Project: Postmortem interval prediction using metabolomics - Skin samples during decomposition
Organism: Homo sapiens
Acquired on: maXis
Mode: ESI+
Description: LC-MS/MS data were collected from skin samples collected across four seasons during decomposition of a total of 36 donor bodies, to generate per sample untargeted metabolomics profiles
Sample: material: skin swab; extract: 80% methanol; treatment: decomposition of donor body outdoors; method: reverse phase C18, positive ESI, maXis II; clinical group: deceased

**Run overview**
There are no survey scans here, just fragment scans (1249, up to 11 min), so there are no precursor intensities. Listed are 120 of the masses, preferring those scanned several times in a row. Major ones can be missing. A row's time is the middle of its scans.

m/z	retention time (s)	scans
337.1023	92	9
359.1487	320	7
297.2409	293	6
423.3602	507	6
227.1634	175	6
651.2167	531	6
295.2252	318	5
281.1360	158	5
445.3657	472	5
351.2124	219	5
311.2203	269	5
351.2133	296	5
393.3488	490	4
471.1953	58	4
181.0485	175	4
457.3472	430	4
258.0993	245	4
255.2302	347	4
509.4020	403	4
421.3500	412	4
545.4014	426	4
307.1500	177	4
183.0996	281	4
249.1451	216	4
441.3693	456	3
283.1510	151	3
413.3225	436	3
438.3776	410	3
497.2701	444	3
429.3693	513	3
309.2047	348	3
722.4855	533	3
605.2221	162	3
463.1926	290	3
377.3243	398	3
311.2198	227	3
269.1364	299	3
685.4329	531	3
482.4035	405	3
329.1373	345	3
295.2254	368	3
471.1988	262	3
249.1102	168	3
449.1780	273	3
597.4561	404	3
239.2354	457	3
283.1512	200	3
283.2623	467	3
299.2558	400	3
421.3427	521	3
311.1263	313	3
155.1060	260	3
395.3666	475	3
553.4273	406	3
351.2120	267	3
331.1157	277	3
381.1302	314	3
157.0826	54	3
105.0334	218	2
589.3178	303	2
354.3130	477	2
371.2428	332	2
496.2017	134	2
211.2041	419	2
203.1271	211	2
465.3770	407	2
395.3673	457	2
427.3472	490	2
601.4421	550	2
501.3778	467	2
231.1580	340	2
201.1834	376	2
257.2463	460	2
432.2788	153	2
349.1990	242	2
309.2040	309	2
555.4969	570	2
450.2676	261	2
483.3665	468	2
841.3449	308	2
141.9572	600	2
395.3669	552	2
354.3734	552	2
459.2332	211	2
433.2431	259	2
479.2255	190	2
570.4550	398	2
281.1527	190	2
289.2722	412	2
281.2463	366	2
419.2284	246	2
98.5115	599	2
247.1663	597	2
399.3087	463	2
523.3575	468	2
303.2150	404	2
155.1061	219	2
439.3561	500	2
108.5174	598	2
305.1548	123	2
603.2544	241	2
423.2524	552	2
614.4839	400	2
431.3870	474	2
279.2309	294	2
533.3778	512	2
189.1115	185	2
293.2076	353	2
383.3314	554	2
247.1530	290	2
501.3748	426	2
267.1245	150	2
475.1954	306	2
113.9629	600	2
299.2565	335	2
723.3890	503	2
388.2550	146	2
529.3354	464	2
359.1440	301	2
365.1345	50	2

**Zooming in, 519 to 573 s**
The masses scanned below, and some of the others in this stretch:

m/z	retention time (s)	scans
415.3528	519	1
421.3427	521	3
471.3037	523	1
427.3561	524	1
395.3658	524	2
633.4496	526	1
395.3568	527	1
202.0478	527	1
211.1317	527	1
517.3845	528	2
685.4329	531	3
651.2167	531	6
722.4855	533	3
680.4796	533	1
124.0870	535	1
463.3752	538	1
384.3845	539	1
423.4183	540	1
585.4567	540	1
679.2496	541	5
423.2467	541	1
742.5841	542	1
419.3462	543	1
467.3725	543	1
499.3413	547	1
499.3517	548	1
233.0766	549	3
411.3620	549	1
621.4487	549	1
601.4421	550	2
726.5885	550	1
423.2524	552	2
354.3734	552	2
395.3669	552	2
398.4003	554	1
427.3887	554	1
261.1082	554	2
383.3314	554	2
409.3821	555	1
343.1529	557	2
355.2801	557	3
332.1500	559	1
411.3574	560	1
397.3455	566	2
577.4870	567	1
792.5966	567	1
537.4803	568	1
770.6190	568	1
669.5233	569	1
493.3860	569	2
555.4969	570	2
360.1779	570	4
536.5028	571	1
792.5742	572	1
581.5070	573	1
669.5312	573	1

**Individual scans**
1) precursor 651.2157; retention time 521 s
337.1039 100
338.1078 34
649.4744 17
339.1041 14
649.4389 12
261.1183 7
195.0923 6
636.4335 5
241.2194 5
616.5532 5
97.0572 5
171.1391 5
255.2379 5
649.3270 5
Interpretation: Ion formula C36H36NaO10+; adduct and structure open. This scan alone may not settle the call. Confidence 0.95.
Peak formulas, by exact mass: 171.1391 = C10H19O2+

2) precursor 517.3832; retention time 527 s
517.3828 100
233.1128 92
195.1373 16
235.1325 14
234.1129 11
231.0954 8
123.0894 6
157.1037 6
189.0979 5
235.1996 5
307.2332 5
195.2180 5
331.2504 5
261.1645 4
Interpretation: Likely formula C30H54O5 ([M+Na]+, ion C30H54NaO5+). This scan alone may not settle the call. Confidence 0.82.
Peak formulas, by exact mass: 233.1128 = C12H18NaO3+; 331.2504 = C18H35O5+; 517.3828 = C30H54NaO5+ precursor

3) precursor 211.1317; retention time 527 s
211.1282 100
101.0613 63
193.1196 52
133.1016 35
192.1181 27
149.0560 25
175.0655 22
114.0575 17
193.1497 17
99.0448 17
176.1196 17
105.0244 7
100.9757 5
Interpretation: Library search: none. No confident formula. Fragments with one fitting formula: 133.1016 C10H13+, 101.0613 C5H9O2+.

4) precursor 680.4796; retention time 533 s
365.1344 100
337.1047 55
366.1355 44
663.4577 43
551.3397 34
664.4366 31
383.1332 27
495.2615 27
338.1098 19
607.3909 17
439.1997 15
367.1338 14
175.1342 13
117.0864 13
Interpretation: Ion formula probably C42H67NO4P+. This scan alone may not settle the call.

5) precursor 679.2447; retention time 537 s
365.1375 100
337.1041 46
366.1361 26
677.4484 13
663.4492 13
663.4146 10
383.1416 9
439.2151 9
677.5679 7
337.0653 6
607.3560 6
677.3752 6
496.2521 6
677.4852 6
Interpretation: Ion formula probably C35H35N8O5S+. Confidence 0.58.
Structure candidates for C35H34N8O5S [M+H]+, most likely first: [C-]#[N+]C(=Cc1cc2c(s1)-c1ccc(N(C)CCOC(=O)NCc3ccc(COc4nc(N)nc5nc[nH]c45)cc3)cc1C2(C)C)C(=O)OC: 0.32; COC(=O)C(C#N)=Cc1cc2c(s1)-c1ccc(N(C)CCOC(=O)NCc3ccc(COc4nc(N)nc5nc[nH]c45)cc3)cc1C2(C)C: 0.13; something else: 0.55

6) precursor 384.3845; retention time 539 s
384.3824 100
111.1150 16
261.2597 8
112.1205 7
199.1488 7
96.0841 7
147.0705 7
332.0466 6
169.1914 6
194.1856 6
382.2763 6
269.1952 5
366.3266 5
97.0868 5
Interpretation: Ion formula C24H50NO2+; adduct and structure open. This scan alone may not settle the call.

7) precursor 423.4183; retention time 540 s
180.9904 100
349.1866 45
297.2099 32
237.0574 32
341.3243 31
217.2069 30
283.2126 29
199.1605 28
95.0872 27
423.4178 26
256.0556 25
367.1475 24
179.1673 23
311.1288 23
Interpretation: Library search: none. No confident formula. Fragments with one fitting formula: 95.0872 C7H11+.

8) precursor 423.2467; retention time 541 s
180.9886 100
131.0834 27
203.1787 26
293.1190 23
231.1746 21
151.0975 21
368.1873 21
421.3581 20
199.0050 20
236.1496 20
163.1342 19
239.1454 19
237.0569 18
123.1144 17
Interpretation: Ion formula probably C20H40O7P+. This scan alone may not settle the call.

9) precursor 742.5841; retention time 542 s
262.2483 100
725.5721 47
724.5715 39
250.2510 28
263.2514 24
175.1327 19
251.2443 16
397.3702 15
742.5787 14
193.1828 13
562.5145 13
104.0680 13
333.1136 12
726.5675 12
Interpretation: Ion formula probably C42H80NO9+.

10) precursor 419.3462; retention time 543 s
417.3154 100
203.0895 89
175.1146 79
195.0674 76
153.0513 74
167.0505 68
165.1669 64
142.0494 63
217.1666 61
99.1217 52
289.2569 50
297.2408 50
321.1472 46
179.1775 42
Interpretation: Ion formula probably C27H47O3+. This scan alone may not settle the call.

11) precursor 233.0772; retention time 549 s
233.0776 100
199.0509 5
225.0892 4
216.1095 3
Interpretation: Ion formula C11H14NaO4+; adduct and structure open. This ion alone may not settle the call.

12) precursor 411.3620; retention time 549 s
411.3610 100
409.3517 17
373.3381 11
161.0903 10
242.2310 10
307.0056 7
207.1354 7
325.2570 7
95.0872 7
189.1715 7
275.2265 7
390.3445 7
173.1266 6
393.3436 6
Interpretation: Ion formula probably C29H47O+. This scan alone may not settle the call.

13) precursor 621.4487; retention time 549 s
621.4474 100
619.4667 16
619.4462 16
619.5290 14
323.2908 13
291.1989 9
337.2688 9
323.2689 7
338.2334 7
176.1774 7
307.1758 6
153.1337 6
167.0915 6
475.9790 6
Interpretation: Ion formula probably C38H62NaO5+. This ion alone may not settle the call.

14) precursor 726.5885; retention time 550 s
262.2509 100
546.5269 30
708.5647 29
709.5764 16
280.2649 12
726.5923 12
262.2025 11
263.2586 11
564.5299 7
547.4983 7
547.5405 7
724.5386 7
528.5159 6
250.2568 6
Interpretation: A weak lead: HexCer 36:2;O2, C42H79NO8, [M+H]+. Confidence 0.63.
Peak formulas, by exact mass: 262.2025 = C13H28NO4+; 262.2509 = C18H32N+; 280.2649 = C18H34NO+; 528.5159 = C36H66NO+; 546.5269 = C36H68NO2+; 547.4983 = C32H67O6+; 547.5405 = C37H71O2+; 564.5299 = C36H70NO3+; 726.5923 = C42H80NO8+ precursor

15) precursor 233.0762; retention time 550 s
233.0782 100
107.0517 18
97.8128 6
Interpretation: Ion formula C11H14NaO4+; adduct and structure open. This ion alone may not settle the call.

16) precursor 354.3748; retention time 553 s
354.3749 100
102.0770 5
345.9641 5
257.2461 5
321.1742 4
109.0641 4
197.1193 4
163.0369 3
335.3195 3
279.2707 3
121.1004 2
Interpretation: Ion formula probably C23H48NO+. This scan alone may not settle the call.

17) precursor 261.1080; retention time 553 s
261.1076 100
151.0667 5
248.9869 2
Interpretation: Ion formula C13H18NaO4+; adduct and structure open. This ion alone may not settle the call.

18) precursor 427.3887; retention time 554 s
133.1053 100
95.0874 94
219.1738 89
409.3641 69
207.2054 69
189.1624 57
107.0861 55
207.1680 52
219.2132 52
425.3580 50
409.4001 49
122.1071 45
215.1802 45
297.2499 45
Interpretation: Ion formula probably C30H51O+. This scan alone may not settle the call. Some main peaks are unassigned, so the spectrum may be mixed.

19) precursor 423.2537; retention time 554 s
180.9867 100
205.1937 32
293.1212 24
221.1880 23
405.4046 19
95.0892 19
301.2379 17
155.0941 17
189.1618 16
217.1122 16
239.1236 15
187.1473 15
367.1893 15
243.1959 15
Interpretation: Ion formula probably C20H40O7P+. This scan alone may not settle the call. Some main peaks are unassigned, so the spectrum may be mixed.

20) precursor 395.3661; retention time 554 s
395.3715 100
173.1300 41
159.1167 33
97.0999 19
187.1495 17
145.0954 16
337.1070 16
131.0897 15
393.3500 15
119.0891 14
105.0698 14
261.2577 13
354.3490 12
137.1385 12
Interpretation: Ion formula probably C29H47+. This scan alone may not settle the call.

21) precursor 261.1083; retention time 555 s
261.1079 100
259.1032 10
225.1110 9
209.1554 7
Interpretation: Ion formula C13H18NaO4+; adduct and structure open. This ion alone may not settle the call.

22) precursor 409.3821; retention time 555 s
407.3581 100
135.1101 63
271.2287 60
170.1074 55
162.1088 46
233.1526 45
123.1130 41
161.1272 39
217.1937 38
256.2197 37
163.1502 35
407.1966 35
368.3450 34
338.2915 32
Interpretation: Ion formula probably C30H49+. This ion alone may not settle the call.

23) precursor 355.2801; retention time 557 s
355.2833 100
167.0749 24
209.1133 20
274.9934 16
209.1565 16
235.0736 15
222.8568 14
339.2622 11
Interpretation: Ion formula probably C21H39O4+. This scan alone may not settle the call.

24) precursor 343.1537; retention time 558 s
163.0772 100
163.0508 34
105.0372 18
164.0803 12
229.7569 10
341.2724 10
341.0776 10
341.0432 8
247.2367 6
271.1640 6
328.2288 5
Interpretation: [M+H]+ of C20H22O5, probably Di(propylene glycol) dibenzoate, CC(COCC(C)OC(=O)c1ccccc1)OC(=O)c1ccccc1. This scan alone may not settle the call. Confidence 0.71.
Structure candidates for C20H22O5 [M+H]+, most likely first: Di(propylene glycol) dibenzoate, CC(COCC(C)OC(=O)c1ccccc1)OC(=O)c1ccccc1: 0.71; 3-(3-benzoyloxypropoxy)propyl benzoate, O=C(OCCCOCCCOC(=O)c1ccccc1)c1ccccc1: 0.08; 2-(2-benzoyloxypropoxy)propyl benzoate, CC(COC(=O)c1ccccc1)OCC(C)OC(=O)c1ccccc1: 0.05; something else: 0.16
Peak formulas, by exact mass: 163.0772 = C10H11O2+ (*CC(C)OC(=O)c1ccccc1)

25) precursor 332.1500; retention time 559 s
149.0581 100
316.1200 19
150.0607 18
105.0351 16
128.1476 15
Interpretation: Ion formula probably C18H22NO5+. Confidence 0.58.
Peak formulas, by exact mass: 105.0351 = C7H5O+; 149.0581 = C9H9O2+; 316.1200 = C17H18NO5+ (CH4 lost)

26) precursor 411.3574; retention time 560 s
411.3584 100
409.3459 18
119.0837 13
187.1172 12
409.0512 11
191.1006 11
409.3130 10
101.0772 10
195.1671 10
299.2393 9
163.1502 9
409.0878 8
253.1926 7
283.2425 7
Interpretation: Ion formula probably C29H47O+. This scan alone may not settle the call.

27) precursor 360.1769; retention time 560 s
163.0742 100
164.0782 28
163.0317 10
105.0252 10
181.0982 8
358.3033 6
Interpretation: [M+NH4]+ of C20H22O5; probably Di(propylene glycol) dibenzoate, CC(COCC(C)OC(=O)c1ccccc1)OC(=O)c1ccccc1 or a near isomer. Confidence 0.76. Class: Benzene and substituted derivatives.
Structure candidates for C20H22O5 [M+NH4]+, most likely first: Di(propylene glycol) dibenzoate, CC(COCC(C)OC(=O)c1ccccc1)OC(=O)c1ccccc1: 0.50; 2-(2-benzoyloxypropoxy)propyl benzoate, CC(COC(=O)c1ccccc1)OCC(C)OC(=O)c1ccccc1: 0.19; 2-(1-benzoyloxypropan-2-yloxy)propyl benzoate, CC(COC(=O)c1ccccc1)OC(C)COC(=O)c1ccccc1: 0.09; 3-(3-benzoyloxypropoxy)propyl benzoate, O=C(OCCCOCCCOC(=O)c1ccccc1)c1ccccc1: 0.06; something else: 0.16
Peak formulas, by exact mass: 163.0742 = C10H11O2+

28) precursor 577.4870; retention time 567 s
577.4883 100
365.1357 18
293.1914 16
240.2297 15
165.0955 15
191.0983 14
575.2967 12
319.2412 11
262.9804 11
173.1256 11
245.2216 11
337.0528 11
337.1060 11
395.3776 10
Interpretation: Ion formula probably C36H65O5+. This scan alone may not settle the call.

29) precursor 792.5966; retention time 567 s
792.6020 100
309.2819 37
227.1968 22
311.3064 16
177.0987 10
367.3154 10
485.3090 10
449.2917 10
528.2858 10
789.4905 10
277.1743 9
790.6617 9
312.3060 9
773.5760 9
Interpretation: A weak lead: HexCer 38:2;O3, C44H83NO9, [M+Na]+. This ion alone may not settle the call. Confidence 0.68.
Peak formulas, by exact mass: 309.2819 = C20H37O2+; 367.3154 = C21H44NaO3+; 449.2917 = C24H42NaO6+; 792.6020 = C44H83NNaO9+ precursor

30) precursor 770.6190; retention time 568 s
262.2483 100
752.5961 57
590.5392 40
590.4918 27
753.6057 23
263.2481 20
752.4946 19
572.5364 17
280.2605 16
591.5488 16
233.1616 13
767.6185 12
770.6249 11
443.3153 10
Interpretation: Appears at about the same time as scan 29, and together they fit one molecule, C44H83NO9, as [M+Na]+ there and [M+H]+ here. So this ion is probably C44H84NO9+.
Peak formulas, by exact mass: 572.5364 = C38H70NO2+; 590.5392 = C34H72NO6+; 591.5488 = C42H71O+; 752.5961 = C44H82NO8+ (H2O lost)

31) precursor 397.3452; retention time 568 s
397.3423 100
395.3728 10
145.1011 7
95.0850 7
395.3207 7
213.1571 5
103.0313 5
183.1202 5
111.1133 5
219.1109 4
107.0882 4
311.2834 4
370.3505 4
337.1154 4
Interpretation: Ion formula probably C28H45O+. This scan alone may not settle the call.

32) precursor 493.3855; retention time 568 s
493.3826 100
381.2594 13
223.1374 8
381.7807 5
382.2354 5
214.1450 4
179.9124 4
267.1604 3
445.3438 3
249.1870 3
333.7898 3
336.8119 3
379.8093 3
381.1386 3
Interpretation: Ion formula probably C28H54NaO5+. This scan alone may not settle the call.

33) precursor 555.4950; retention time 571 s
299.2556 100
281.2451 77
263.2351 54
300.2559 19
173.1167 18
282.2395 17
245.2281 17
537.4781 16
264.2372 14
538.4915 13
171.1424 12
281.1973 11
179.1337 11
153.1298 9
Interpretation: Ion formula probably C34H67O5+. Confidence 0.60.
Peak formulas, by exact mass: 173.1167 = C9H17O3+; 245.2281 = C18H29+; 263.2351 = C18H31O+; 281.2451 = C18H33O2+; 299.2556 = C18H35O3+

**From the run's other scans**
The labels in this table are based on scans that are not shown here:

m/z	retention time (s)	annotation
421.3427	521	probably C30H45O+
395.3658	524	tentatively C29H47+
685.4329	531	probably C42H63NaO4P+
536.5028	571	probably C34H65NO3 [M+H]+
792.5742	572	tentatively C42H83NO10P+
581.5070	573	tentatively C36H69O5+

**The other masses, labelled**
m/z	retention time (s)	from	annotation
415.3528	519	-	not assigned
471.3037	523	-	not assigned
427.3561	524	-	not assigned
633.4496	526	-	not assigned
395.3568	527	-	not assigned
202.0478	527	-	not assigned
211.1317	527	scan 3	not assigned
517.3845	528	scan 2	probably C30H54O5 [M+Na]+
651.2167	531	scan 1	probably C36H36NaO10+
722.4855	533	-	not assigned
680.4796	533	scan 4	tentatively C42H67NO4P+
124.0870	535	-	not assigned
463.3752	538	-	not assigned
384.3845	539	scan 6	probably C24H50NO2+
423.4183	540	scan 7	not assigned
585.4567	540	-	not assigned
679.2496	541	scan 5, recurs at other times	tentatively C35H35N8O5S+ (perhaps background, or a peak's tail)
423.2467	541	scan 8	tentatively C20H40O7P+
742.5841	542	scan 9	tentatively C42H80NO9+
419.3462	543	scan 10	tentatively C27H47O3+
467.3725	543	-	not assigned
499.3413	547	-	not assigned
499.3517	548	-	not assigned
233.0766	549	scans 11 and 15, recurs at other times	probably C11H14NaO4+ (perhaps background, or a peak's tail)
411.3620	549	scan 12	tentatively C29H47O+
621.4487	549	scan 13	tentatively C38H62NaO5+
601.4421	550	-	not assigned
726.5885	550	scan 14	tentatively HexCer 36:2;O2, C42H79NO8 [M+H]+
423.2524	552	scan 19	tentatively C20H40O7P+ (the spectrum may be mixed)
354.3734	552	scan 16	tentatively C23H48NO+
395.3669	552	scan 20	tentatively C29H47+
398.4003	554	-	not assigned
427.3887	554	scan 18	tentatively C30H51O+ (the spectrum may be mixed)
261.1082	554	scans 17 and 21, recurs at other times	probably C13H18NaO4+ (perhaps background, or a peak's tail)
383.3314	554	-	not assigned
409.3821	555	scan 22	tentatively C30H49+
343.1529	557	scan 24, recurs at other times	likely Di(propylene glycol) dibenzoate, C20H22O5 [M+H]+, usually a lab contaminant (perhaps background, or a peak's tail)
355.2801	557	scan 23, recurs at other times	tentatively C21H39O4+ (perhaps background, or a peak's tail)
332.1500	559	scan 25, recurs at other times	tentatively C18H22NO5+ (perhaps background, or a peak's tail)
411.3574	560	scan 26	tentatively C29H47O+
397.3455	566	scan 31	tentatively C28H45O+
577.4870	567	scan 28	tentatively C36H65O5+
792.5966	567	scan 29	tentatively HexCer 38:2;O3, C44H83NO9 [M+Na]+
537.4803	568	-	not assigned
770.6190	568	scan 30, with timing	probably [M+H]+ of the molecule that gives 792.5966 (tentatively HexCer 38:2;O3)
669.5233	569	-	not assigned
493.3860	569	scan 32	tentatively C28H54NaO5+
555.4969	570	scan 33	tentatively C34H67O5+
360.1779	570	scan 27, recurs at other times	likely Di(propylene glycol) dibenzoate or an isomer, C20H22O5 [M+NH4]+, usually a lab contaminant (perhaps background, or a peak's tail)
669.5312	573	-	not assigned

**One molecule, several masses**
- At 567 s, 2 masses probably come from one molecule, tentatively HexCer 38:2;O3 (C44H83NO9): 792.5966 [M+Na]+ and 770.6190 [M+H]+.